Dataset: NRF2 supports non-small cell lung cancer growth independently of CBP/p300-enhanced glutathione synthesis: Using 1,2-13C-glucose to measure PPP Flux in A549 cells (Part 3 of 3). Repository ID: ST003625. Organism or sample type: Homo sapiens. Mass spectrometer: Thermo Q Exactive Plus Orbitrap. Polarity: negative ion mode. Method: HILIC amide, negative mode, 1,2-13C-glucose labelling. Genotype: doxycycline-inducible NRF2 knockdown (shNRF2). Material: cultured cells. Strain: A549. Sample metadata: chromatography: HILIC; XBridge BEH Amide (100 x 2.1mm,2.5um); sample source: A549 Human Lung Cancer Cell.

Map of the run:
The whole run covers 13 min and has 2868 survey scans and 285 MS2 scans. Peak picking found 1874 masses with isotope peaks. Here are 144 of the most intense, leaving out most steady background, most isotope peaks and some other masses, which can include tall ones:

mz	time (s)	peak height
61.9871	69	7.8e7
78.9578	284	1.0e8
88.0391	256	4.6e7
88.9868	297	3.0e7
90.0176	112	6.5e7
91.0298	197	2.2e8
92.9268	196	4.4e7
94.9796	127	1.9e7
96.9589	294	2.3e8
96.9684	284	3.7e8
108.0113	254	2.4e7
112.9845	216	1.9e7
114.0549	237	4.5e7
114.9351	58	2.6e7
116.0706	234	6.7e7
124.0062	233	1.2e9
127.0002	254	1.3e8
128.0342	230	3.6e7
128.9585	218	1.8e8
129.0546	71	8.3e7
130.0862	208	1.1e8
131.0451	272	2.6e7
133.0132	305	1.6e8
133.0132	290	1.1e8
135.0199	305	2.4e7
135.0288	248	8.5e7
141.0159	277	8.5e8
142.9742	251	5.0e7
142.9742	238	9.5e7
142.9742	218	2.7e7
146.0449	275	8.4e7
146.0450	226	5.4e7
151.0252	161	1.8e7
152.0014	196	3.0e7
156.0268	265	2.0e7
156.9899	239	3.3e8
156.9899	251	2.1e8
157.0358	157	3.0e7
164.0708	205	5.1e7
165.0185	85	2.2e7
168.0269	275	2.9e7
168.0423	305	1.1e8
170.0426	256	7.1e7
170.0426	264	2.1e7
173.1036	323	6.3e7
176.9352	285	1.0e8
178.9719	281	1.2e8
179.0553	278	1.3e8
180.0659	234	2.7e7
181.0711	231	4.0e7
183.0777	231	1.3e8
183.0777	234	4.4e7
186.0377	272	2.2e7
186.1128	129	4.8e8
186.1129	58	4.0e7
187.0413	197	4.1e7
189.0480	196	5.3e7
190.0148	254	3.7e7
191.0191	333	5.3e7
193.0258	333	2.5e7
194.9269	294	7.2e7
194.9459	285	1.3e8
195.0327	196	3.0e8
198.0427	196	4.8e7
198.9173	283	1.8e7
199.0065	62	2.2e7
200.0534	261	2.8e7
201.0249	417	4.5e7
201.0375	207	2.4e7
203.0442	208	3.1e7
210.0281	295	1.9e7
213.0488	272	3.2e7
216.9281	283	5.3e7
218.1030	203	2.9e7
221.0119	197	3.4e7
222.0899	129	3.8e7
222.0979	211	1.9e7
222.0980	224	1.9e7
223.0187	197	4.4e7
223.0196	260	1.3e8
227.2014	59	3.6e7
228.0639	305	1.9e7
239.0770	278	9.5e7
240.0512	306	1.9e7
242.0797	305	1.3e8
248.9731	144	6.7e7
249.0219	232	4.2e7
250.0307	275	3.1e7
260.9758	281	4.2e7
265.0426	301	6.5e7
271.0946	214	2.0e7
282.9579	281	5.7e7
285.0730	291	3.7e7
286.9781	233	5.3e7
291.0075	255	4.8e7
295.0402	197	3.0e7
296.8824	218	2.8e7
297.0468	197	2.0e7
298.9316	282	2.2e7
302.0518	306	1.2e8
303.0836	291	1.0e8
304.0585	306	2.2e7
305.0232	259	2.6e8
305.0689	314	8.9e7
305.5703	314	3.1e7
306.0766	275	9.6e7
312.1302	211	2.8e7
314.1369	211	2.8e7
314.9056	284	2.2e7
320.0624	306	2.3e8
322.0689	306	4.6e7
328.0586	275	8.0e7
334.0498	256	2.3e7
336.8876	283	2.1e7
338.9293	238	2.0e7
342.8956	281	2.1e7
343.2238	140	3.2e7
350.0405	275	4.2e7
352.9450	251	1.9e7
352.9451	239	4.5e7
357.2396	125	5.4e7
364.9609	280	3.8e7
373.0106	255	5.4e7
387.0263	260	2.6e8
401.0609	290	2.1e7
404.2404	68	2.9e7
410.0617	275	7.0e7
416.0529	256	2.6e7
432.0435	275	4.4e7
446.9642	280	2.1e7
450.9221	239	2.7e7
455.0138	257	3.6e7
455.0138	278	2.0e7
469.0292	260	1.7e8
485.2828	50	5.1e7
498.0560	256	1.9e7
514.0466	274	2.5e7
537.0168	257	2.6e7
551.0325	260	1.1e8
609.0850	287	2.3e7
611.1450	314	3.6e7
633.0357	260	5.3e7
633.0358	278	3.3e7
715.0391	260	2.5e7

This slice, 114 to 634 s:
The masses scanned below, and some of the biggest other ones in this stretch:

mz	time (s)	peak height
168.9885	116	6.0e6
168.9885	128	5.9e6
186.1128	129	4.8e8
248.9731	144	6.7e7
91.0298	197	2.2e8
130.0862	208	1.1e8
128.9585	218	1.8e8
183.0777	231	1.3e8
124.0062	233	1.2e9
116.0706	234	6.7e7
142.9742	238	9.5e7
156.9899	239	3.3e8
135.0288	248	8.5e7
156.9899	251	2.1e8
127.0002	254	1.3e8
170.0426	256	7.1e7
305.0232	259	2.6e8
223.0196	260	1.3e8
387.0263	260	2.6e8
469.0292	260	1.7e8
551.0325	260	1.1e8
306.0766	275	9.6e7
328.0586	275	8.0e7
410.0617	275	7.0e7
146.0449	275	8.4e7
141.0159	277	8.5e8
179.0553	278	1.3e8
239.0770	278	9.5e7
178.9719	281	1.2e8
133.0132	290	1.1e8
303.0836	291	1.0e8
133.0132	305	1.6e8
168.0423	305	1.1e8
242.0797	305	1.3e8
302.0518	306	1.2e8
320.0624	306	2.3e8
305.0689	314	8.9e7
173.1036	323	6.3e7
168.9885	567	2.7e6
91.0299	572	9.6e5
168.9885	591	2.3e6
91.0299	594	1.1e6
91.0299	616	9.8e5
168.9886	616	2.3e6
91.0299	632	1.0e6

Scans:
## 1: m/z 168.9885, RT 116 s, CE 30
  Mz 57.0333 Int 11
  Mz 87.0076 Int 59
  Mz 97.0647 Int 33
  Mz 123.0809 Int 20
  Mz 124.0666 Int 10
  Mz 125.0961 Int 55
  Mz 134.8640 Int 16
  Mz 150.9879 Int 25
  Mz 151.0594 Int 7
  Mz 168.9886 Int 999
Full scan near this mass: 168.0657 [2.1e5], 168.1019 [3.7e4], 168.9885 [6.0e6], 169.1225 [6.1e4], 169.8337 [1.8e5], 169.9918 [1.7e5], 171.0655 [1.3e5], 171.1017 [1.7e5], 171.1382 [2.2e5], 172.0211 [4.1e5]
Likely inorganic or metal-containing ion. This scan alone may not settle the call.

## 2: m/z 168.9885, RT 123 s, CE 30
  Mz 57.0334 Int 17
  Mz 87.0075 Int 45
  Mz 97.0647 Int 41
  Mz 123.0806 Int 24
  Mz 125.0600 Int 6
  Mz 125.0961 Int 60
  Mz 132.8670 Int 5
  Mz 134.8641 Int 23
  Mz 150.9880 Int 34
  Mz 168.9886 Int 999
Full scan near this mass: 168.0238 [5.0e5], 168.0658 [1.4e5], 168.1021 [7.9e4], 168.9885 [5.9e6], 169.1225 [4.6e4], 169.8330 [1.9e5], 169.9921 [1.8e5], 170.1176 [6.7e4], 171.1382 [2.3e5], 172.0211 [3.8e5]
Likely inorganic or metal-containing ion. This scan alone may not settle the call.

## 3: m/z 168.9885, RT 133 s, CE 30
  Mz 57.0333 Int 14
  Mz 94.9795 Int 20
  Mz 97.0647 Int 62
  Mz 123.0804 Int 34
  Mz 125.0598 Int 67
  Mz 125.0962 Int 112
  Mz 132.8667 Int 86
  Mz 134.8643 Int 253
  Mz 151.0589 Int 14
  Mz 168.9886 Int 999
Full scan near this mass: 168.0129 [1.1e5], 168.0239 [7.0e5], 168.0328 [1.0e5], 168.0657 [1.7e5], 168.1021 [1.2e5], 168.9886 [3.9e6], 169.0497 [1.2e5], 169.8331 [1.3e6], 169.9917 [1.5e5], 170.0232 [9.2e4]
Likely inorganic or metal-containing ion.

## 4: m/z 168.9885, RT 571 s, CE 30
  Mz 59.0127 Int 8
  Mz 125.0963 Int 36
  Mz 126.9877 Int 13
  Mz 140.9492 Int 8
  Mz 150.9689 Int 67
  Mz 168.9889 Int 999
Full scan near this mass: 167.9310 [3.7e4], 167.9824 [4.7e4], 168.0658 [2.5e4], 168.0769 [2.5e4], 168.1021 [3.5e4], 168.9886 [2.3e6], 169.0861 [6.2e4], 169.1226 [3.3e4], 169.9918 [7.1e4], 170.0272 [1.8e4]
Likely inorganic or metal-containing ion. This scan alone may not settle the call.

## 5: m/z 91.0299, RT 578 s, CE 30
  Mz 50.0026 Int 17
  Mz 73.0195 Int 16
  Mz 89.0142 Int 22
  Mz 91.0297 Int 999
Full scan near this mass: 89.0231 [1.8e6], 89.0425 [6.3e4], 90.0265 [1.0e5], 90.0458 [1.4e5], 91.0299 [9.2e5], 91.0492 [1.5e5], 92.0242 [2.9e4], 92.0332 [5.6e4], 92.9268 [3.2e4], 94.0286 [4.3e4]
Ion formula C5H3N2-; adduct and structure open. This scan alone may not settle the call.

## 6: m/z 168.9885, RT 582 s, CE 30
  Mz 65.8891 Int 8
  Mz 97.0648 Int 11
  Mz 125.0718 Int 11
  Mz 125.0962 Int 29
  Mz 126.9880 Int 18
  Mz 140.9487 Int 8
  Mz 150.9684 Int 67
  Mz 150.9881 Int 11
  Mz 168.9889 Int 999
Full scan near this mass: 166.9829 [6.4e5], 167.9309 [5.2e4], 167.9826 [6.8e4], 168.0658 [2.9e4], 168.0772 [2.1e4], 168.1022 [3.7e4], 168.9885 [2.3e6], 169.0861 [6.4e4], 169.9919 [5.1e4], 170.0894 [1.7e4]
Likely inorganic or metal-containing ion. This scan alone may not settle the call.

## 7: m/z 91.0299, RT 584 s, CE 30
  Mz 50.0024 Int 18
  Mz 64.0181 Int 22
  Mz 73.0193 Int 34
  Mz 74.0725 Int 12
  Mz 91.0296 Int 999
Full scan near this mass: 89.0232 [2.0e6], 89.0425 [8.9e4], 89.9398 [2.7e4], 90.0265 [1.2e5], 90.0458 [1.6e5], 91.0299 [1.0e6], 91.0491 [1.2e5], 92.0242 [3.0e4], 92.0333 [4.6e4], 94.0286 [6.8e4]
Ion formula C5H3N2-; adduct and structure open. This scan alone may not settle the call.

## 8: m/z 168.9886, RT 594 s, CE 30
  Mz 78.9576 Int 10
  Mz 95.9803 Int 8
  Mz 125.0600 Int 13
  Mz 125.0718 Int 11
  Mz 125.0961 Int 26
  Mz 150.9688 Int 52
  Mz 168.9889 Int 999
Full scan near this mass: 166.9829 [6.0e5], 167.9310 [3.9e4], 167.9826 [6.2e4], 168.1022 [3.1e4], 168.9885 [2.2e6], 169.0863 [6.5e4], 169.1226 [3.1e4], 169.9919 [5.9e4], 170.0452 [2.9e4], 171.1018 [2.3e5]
Likely inorganic or metal-containing ion. This scan alone may not settle the call.

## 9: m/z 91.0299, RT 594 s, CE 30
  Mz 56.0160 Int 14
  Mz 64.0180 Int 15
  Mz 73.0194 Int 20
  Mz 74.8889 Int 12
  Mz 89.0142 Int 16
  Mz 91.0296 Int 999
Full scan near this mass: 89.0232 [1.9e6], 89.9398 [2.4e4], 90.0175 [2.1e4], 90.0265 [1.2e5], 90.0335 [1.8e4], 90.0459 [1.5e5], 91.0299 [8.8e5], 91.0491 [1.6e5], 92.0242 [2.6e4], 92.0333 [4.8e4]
Tentative composition C5H3N2-. This scan alone may not settle the call.

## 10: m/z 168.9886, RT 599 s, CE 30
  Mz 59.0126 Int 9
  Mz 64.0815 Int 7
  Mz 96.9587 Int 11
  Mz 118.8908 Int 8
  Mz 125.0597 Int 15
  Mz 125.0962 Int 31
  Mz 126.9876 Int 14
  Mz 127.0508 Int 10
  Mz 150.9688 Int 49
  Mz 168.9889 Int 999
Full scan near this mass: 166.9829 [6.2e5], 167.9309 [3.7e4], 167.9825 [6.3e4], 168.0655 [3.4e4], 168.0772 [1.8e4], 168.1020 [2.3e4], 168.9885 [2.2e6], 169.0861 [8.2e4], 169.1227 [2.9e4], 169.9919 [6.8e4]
Likely inorganic or metal-containing ion. This scan alone may not settle the call.

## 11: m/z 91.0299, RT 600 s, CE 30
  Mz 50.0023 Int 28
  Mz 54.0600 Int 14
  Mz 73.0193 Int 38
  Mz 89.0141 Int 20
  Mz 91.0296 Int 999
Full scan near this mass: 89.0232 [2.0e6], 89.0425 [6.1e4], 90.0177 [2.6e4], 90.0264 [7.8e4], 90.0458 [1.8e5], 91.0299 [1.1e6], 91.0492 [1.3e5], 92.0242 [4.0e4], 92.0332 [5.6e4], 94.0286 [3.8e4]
Tentative composition C5H3N2-. This scan alone may not settle the call.

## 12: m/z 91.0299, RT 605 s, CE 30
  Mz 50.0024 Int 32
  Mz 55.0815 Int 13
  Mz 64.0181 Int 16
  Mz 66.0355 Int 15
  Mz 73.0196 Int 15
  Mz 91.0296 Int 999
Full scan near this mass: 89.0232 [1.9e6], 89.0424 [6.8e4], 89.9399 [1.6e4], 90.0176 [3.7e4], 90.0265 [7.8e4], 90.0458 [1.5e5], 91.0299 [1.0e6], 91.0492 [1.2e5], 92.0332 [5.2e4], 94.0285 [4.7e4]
Ion C5H3N2-, likely [M-H]- of C5H4N2; structure open. This scan alone may not settle the call.
Peak formulas, by exact mass: 50.0024 = C3N- (loss of C2H3N); 64.0181 = C4H2N- (loss of HCN); 91.0296 = precursor
Possible structures for C5H4N2 [M-H]- (probability): Pyrrole-2-carbonitrile, N#Cc1ccc[nH]1 18%; 1H-pyrrole-3-carbonitrile, N#Cc1cc[nH]c1 7%; something else 75%

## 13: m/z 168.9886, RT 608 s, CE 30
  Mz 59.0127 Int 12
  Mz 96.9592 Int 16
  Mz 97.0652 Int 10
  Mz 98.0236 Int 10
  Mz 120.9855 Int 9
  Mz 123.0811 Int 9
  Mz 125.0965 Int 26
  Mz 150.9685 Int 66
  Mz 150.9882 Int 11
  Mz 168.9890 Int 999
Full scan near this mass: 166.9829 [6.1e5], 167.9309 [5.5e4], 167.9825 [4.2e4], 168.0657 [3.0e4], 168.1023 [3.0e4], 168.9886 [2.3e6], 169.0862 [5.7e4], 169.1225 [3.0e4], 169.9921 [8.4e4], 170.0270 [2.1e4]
Likely inorganic or metal-containing ion. This scan alone may not settle the call.

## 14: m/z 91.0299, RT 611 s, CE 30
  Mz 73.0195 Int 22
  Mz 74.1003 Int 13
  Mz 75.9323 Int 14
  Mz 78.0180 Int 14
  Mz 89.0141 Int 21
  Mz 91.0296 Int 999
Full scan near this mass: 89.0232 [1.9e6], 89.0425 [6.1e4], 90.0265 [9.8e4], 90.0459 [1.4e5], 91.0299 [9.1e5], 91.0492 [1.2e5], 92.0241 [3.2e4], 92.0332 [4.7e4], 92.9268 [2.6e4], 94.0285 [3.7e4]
Tentative composition C5H3N2-. This scan alone may not settle the call.

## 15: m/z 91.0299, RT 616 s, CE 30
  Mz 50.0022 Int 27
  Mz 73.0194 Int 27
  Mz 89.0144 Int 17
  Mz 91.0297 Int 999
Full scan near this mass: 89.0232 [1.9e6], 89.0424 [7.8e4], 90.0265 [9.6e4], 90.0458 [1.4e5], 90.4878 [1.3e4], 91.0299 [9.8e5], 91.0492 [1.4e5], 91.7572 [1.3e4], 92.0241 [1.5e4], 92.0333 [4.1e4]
Ion formula C5H3N2-; adduct and structure open. This scan alone may not settle the call.

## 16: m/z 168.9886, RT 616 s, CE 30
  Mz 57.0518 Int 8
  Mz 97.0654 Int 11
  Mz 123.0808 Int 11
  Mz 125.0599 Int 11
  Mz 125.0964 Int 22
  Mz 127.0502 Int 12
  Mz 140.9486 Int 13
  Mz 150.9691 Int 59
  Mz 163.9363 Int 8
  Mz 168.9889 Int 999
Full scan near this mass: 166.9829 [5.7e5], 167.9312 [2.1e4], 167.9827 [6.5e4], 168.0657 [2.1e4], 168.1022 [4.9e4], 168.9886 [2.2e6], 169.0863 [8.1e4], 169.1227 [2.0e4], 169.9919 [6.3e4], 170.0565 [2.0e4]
Likely inorganic or metal-containing ion. This scan alone may not settle the call.

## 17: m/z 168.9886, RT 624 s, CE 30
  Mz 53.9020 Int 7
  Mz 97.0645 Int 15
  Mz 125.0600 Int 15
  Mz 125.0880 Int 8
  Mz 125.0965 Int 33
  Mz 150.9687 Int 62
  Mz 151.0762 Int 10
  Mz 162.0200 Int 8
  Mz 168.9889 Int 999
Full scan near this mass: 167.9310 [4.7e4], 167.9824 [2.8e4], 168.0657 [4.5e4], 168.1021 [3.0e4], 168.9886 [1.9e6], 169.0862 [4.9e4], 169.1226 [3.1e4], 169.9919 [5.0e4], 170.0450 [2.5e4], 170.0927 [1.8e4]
Likely inorganic or metal-containing ion.

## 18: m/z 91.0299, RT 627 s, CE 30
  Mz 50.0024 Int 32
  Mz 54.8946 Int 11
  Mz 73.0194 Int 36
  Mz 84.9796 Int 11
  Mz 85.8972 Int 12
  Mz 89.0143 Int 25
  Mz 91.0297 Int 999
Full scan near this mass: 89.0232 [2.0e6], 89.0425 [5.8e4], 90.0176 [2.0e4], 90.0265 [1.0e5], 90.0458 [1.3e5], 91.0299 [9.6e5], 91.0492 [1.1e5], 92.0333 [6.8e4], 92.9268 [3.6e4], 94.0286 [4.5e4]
Tentative composition C5H3N2-. This scan alone may not settle the call.

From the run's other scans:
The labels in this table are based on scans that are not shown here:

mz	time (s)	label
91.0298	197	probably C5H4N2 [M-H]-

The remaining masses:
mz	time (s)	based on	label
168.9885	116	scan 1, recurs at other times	probably an inorganic or metal-containing ion (perhaps background, or a peak's tail)
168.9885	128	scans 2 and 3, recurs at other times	probably an inorganic or metal-containing ion (perhaps background, or a peak's tail)
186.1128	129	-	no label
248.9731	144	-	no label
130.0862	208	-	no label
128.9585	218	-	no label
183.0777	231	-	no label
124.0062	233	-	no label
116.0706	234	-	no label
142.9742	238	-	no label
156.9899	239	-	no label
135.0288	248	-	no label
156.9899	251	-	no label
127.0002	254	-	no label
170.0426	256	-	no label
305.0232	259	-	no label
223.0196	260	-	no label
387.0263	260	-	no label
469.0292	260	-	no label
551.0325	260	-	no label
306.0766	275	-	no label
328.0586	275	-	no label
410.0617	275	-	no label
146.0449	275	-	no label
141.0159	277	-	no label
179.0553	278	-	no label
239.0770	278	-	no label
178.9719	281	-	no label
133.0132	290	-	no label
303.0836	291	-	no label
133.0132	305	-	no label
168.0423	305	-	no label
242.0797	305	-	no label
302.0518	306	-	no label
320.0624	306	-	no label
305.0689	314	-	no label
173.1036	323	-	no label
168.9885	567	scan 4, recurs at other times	probably an inorganic or metal-containing ion (perhaps background, or a peak's tail)
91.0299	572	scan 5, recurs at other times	probably C5H3N2- (perhaps background, or a peak's tail)
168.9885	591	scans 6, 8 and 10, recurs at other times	probably an inorganic or metal-containing ion (perhaps background, or a peak's tail)
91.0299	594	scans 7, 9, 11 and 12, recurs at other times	probably C5H4N2 [M-H]- (perhaps background, or a peak's tail)
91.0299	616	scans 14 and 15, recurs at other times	tentatively C5H3N2- (perhaps background, or a peak's tail)
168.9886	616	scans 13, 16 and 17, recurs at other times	probably an inorganic or metal-containing ion (perhaps background, or a peak's tail)
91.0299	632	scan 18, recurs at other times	tentatively C5H3N2- (perhaps background, or a peak's tail)